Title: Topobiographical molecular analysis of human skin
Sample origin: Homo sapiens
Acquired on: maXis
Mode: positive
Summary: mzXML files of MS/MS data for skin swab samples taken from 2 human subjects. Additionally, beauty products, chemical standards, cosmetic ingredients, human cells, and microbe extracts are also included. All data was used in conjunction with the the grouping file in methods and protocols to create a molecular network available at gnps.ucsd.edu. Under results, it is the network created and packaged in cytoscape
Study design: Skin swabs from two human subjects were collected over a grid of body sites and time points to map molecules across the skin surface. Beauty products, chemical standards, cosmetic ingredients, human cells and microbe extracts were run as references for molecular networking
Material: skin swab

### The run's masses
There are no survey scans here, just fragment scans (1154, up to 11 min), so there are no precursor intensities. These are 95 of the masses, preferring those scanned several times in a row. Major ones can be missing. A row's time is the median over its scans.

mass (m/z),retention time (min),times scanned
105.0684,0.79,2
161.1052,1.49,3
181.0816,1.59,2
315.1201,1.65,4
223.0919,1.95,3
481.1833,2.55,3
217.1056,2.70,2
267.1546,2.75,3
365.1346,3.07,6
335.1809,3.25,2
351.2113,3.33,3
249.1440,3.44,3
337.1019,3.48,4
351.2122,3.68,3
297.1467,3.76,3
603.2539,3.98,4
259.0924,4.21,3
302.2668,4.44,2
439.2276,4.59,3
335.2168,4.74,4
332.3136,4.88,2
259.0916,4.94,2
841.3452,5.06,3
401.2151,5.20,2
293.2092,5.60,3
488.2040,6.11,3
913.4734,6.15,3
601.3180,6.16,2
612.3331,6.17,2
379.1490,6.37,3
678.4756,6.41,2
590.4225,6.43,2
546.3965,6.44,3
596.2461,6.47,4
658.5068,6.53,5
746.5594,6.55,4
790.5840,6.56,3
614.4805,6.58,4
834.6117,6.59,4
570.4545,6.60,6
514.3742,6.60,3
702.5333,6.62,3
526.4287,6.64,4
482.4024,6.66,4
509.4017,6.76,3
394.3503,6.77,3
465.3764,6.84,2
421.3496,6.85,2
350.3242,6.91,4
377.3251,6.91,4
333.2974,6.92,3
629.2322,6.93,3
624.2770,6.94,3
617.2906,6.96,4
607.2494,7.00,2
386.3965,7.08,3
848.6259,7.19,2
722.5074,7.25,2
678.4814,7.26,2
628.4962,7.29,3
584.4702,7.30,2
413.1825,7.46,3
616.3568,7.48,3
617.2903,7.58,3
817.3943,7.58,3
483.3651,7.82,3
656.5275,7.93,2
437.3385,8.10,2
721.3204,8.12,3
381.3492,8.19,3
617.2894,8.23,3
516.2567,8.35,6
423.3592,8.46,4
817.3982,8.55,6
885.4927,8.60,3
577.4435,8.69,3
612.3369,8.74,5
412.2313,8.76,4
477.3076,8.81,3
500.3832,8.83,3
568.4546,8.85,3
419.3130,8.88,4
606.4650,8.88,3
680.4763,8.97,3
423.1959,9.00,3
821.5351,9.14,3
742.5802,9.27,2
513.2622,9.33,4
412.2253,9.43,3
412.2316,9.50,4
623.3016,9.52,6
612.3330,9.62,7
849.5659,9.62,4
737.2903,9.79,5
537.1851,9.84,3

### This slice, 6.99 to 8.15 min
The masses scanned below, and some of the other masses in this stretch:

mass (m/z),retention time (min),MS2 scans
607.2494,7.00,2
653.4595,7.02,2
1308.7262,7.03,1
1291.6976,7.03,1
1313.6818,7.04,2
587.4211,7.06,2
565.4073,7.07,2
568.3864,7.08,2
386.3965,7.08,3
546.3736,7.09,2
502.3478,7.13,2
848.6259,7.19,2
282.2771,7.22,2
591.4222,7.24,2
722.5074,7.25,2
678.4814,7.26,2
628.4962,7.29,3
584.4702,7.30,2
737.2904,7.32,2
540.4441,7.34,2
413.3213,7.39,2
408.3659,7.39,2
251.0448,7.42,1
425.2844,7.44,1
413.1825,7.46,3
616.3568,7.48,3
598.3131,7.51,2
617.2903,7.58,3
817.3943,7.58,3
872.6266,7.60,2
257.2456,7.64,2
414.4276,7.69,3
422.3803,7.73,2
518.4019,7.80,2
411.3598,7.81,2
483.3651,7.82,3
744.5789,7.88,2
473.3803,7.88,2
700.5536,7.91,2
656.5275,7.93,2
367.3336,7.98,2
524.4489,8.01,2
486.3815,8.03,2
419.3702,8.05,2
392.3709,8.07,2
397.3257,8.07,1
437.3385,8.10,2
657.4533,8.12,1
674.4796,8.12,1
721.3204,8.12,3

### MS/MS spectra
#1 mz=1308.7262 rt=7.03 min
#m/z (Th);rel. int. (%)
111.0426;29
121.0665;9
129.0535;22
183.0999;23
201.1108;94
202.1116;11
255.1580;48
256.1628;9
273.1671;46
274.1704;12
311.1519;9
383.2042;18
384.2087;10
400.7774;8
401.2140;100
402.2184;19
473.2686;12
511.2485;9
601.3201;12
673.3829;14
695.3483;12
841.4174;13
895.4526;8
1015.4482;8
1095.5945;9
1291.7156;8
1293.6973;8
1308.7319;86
Tentative composition C64H110NO26+. Another ion of the same compound would help confirm this. Estimated probability 0.76.
Peak formulas, by exact mass: 1308.7319 C64H110NO26+ (precursor); 1095.5945 C53H91O23+; 1015.4482 C45H75O25+; 895.4526 C42H71O20+; 401.2140 C20H33O8+; 383.2042 C20H31O7+; 273.1671 C14H25O5+; 255.1580 C14H23O4+; 201.1108 C10H17O4+; 183.0999 C10H15O3+; 129.0535 C6H9O3+; 111.0426 C6H7O2+

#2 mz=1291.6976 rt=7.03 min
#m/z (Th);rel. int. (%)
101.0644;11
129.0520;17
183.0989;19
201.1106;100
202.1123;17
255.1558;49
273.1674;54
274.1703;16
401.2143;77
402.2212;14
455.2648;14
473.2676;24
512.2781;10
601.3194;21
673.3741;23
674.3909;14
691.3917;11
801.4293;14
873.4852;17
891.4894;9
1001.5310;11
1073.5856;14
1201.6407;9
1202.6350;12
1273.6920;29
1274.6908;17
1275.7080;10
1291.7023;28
Ion C64H107O26+, likely [M+H]+ of C64H106O26; structure open. Estimated probability 0.76. Class: Carboxylic acids and derivatives.
Ranked candidates for C64H106O26 [M+H]+: 26% O=C(CCCCC(=O)OCCCCOC(=O)CCCCC(=O)OCCCCOC(=O)CCCCC(=O)OCCCCOC(=O)CCCCC(=O)OCCCCOC(=O)CCCCC(=O)OCCCCOC(=O)CCCCC(=O)OCCCCO)OCCCCO; 74% something else
Peak formulas, by exact mass: 1291.7023 C64H107O26+ (precursor); 1273.6920 C64H105O25+; 891.4894 C44H75O18+; 455.2648 C24H39O8+; 401.2143 C20H33O8+; 273.1674 C14H25O5+; 255.1558 C14H23O4+; 201.1106 C10H17O4+; 183.0989 C10H15O3+; 129.0520 C6H9O3+

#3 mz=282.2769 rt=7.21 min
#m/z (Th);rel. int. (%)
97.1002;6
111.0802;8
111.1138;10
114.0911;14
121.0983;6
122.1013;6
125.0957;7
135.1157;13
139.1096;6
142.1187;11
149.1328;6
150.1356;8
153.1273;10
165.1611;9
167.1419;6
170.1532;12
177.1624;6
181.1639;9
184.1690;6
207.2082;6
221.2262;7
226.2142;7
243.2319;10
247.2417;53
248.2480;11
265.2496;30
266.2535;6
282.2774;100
Ion C18H36NO+, likely [M+H]+ of C18H35NO; structure open. Estimated probability 0.90. Class: Fatty Acyls.
Peak formulas, by exact mass: 282.2774 C18H36NO+ (precursor); 265.2496 C18H33O+; 247.2417 C18H31+; 226.2142 C14H28NO+; 221.2262 C16H29+; 207.2082 C15H27+; 184.1690 C11H22NO+; 170.1532 C10H20NO+; 167.1419 C11H19O+; 165.1611 C12H21+; 153.1273 C10H17O+; 149.1328 C11H17+; 139.1096 C9H15O+; 135.1157 C10H15+; 125.0957 C8H13O+; 114.0911 C6H12NO+; 111.0802 C7H11O+; 97.1002 C7H13+

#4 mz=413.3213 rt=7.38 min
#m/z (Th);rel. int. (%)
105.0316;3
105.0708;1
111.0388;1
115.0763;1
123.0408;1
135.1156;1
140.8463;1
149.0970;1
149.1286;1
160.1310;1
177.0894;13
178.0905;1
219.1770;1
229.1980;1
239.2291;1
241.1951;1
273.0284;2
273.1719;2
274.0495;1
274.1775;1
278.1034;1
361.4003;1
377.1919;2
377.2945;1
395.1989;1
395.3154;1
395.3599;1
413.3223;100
Tentative composition C22H46NaO5+. Another ion of the same compound would help confirm this.

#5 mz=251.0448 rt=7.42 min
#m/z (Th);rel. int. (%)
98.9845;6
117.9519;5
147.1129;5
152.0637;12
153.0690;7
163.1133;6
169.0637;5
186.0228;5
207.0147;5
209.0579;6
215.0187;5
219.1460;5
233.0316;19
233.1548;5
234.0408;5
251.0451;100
Tentative composition C12H12O4P+. A better scan would help confirm this.

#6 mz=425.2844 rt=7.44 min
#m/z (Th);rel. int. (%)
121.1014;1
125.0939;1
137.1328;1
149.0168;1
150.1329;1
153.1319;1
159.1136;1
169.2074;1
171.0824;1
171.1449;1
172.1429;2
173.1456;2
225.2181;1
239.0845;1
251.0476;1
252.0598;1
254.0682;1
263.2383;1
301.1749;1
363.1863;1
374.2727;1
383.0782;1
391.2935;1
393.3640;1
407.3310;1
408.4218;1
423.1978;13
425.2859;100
Tentative composition C22H42NaO6+. Another ion of the same compound would help confirm this.

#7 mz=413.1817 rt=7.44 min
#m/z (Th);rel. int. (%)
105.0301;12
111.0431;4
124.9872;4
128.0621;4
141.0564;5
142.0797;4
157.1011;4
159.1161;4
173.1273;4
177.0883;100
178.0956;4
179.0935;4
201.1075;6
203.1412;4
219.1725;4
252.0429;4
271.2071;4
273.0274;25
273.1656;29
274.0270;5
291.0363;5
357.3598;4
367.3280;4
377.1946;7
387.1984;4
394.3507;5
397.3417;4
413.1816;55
Tentative composition C22H31NaO4P+. A better scan would help confirm this.

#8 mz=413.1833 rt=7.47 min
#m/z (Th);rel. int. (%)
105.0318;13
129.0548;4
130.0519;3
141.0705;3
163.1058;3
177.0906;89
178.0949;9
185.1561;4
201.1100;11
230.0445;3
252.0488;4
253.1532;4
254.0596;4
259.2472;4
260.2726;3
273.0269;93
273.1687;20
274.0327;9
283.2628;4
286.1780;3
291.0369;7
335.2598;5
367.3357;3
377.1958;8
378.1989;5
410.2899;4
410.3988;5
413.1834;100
Tentative composition C22H31NaO4P+. A better scan would help confirm this.

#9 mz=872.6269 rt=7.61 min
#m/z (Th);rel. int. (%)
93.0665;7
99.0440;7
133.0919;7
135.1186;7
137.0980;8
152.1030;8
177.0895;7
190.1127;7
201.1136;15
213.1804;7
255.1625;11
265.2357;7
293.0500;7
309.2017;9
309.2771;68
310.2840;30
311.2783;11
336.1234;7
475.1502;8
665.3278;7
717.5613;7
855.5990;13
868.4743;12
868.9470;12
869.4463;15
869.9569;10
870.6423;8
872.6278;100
Tentative composition C44H90NO15+. A better scan would help confirm this. Estimated probability 0.79.
Peak formulas, by exact mass: 872.6278 C44H90NO15+ (precursor); 855.5990 C44H87O15+; 309.2771 C20H37O2+; 309.2017 C18H29O4+; 293.0500 C10H13O10+; 177.0895 C11H13O2+; 99.0440 C5H7O2+

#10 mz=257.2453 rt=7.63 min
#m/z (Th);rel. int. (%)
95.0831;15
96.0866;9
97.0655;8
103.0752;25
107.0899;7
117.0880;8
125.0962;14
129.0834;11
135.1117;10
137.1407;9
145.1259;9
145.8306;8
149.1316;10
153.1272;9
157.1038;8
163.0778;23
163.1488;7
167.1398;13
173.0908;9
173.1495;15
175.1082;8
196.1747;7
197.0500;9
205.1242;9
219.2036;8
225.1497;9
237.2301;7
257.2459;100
Tentative composition C16H33O2+. A better scan would help confirm this.

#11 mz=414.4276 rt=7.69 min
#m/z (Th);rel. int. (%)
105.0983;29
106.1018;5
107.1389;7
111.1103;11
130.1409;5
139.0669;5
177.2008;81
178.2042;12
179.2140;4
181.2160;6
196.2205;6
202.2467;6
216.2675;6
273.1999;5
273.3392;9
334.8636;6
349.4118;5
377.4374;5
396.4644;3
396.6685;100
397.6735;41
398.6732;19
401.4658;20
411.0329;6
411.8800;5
Tentative composition C26H56NO2+. A better scan would help confirm this. Some main peaks are unassigned, so the spectrum may be mixed.

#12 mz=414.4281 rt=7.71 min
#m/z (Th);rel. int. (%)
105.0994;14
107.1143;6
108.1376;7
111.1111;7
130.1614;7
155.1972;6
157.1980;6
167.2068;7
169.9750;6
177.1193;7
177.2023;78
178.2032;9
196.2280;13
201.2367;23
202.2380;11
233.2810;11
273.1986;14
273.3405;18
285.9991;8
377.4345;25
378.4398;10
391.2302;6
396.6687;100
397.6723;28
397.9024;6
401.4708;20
Tentative composition C26H56NO2+. A better scan would help confirm this.

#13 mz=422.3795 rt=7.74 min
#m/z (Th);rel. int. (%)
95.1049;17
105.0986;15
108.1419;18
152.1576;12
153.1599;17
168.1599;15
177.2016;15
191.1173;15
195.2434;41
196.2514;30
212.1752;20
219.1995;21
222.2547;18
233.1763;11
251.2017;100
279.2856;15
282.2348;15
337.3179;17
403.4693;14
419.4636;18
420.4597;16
Tentative composition C23H52NO5+. A better scan would help confirm this. Some main peaks are unassigned, so the spectrum may be mixed.

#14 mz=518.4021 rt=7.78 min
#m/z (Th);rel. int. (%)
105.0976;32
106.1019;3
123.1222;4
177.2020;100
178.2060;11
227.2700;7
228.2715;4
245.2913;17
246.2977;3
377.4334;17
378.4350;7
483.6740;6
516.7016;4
Tentative composition C28H56NO7+. A better scan would help confirm this. Some main peaks are unassigned, so the spectrum may be mixed.

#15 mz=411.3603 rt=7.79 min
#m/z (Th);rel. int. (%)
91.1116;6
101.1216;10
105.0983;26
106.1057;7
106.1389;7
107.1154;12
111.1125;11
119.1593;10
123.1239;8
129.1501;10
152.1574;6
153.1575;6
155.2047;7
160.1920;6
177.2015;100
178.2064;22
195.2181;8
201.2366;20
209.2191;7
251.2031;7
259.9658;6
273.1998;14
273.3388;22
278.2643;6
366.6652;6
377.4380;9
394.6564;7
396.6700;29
Tentative composition C29H47O+. Another ion of the same compound would help confirm this. Some main peaks are unassigned, so the spectrum may be mixed.

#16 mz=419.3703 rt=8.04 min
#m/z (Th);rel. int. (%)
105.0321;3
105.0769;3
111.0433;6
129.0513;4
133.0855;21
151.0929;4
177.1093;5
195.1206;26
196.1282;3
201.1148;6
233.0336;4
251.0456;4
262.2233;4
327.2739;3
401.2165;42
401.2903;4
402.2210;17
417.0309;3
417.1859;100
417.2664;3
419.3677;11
Tentative composition C24H51O5+. A better scan would help confirm this. Some main peaks are unassigned, so the spectrum may be mixed.

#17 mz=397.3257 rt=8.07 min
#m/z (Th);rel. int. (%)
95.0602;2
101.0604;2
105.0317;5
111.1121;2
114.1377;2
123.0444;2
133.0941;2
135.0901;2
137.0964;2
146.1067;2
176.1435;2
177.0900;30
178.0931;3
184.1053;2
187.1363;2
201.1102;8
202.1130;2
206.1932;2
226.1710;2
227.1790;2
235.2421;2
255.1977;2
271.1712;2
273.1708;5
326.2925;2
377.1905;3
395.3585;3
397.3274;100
Composition C22H46NaO4+; not identified further. Another ion of the same compound would help confirm this.

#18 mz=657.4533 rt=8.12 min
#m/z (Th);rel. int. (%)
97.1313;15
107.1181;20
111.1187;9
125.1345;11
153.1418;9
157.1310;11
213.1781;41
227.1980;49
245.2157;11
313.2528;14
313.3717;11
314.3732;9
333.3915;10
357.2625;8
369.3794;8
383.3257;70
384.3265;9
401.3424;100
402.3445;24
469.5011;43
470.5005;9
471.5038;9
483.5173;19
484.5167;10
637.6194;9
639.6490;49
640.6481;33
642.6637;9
Tentative composition C36H65O10+. A better scan would help confirm this. Some main peaks are unassigned, so the spectrum may be mixed.

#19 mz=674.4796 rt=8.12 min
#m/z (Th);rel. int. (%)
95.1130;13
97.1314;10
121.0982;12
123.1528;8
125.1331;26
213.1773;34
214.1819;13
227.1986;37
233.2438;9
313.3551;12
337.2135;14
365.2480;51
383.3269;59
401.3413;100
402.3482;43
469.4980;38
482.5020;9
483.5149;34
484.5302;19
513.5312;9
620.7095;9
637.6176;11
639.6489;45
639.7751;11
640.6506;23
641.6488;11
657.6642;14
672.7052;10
Composition C36H68NO10+; not identified further. A better scan would help confirm this.

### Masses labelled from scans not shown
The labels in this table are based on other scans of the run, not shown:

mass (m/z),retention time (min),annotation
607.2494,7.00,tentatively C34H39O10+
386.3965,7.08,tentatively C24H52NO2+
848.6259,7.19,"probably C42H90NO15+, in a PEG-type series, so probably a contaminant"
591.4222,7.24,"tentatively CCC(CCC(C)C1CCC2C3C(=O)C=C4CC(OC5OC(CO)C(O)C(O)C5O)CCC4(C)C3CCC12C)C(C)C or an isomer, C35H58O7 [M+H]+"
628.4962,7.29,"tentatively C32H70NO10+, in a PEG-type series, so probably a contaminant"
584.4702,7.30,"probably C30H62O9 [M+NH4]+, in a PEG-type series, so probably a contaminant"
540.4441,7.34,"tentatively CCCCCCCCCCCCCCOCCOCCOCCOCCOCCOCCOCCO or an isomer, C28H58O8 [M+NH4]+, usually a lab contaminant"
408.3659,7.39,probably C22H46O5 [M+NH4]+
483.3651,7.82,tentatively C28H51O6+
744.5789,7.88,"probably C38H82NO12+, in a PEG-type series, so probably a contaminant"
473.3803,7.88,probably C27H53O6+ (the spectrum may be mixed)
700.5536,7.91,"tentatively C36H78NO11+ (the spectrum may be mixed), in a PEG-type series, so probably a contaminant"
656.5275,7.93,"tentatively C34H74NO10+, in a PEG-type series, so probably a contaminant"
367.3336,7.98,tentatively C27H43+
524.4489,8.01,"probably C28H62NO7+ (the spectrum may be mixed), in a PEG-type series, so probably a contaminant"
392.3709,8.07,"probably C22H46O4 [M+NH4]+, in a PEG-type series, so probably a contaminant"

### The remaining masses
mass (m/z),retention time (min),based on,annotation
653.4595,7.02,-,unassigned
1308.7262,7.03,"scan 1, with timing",probably [M+NH4]+ of the molecule that gives 1291.6976 (C64H106O26)
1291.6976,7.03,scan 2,probably C64H106O26 [M+H]+
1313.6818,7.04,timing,probably [M+Na]+ of the molecule that gives 1291.6976 (C64H106O26)
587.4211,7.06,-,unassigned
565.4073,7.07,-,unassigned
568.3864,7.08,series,"likely an ethoxylated polymer, one of a series 44.026 Da apart in neutral mass"
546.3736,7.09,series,"likely an ethoxylated polymer, one of a series 44.026 Da apart in neutral mass"
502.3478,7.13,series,"likely an ethoxylated polymer, one of a series 44.026 Da apart in neutral mass"
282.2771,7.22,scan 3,probably C18H35NO [M+H]+
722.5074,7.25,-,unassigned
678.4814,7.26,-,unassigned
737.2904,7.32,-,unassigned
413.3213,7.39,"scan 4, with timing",probably [M+Na]+ of the molecule that gives 408.3659 (C22H46O5)
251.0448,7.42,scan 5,tentatively C12H12O4P+
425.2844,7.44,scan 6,tentatively C22H42NaO6+
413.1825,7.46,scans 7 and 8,tentatively C22H31NaO4P+
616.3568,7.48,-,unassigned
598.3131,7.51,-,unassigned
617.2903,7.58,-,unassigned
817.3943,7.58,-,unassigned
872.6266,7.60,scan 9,tentatively C44H90NO15+
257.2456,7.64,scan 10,tentatively C16H33O2+
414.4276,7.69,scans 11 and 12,tentatively C26H56NO2+ (the spectrum may be mixed)
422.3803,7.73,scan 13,tentatively C23H52NO5+ (the spectrum may be mixed)
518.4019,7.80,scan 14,tentatively C28H56NO7+ (the spectrum may be mixed)
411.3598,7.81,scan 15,tentatively C29H47O+ (the spectrum may be mixed)
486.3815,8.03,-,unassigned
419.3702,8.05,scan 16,tentatively C24H51O5+ (the spectrum may be mixed)
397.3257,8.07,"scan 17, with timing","probably [M+Na]+ of the molecule that gives 392.3709 (C22H46O4), in a PEG-type series, so probably a contaminant"
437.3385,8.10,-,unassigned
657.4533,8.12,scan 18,tentatively C36H65O10+ (the spectrum may be mixed)
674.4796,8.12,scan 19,probably C36H68NO10+
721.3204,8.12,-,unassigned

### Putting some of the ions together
- At 7.03 min, 3 masses probably come from one molecule, C64H106O26: 1291.6976 [M+H]+, 1313.6818 [M+Na]+ and 1308.7262 [M+NH4]+.
- At 7.39 min, 2 masses probably come from one molecule, C22H46O5: 408.3659 [M+NH4]+ and 413.3213 [M+Na]+.
- At 8.07 min, 2 masses probably come from one molecule, C22H46O4, in a PEG-type series, so probably a contaminant: 392.3709 [M+NH4]+ and 397.3257 [M+Na]+.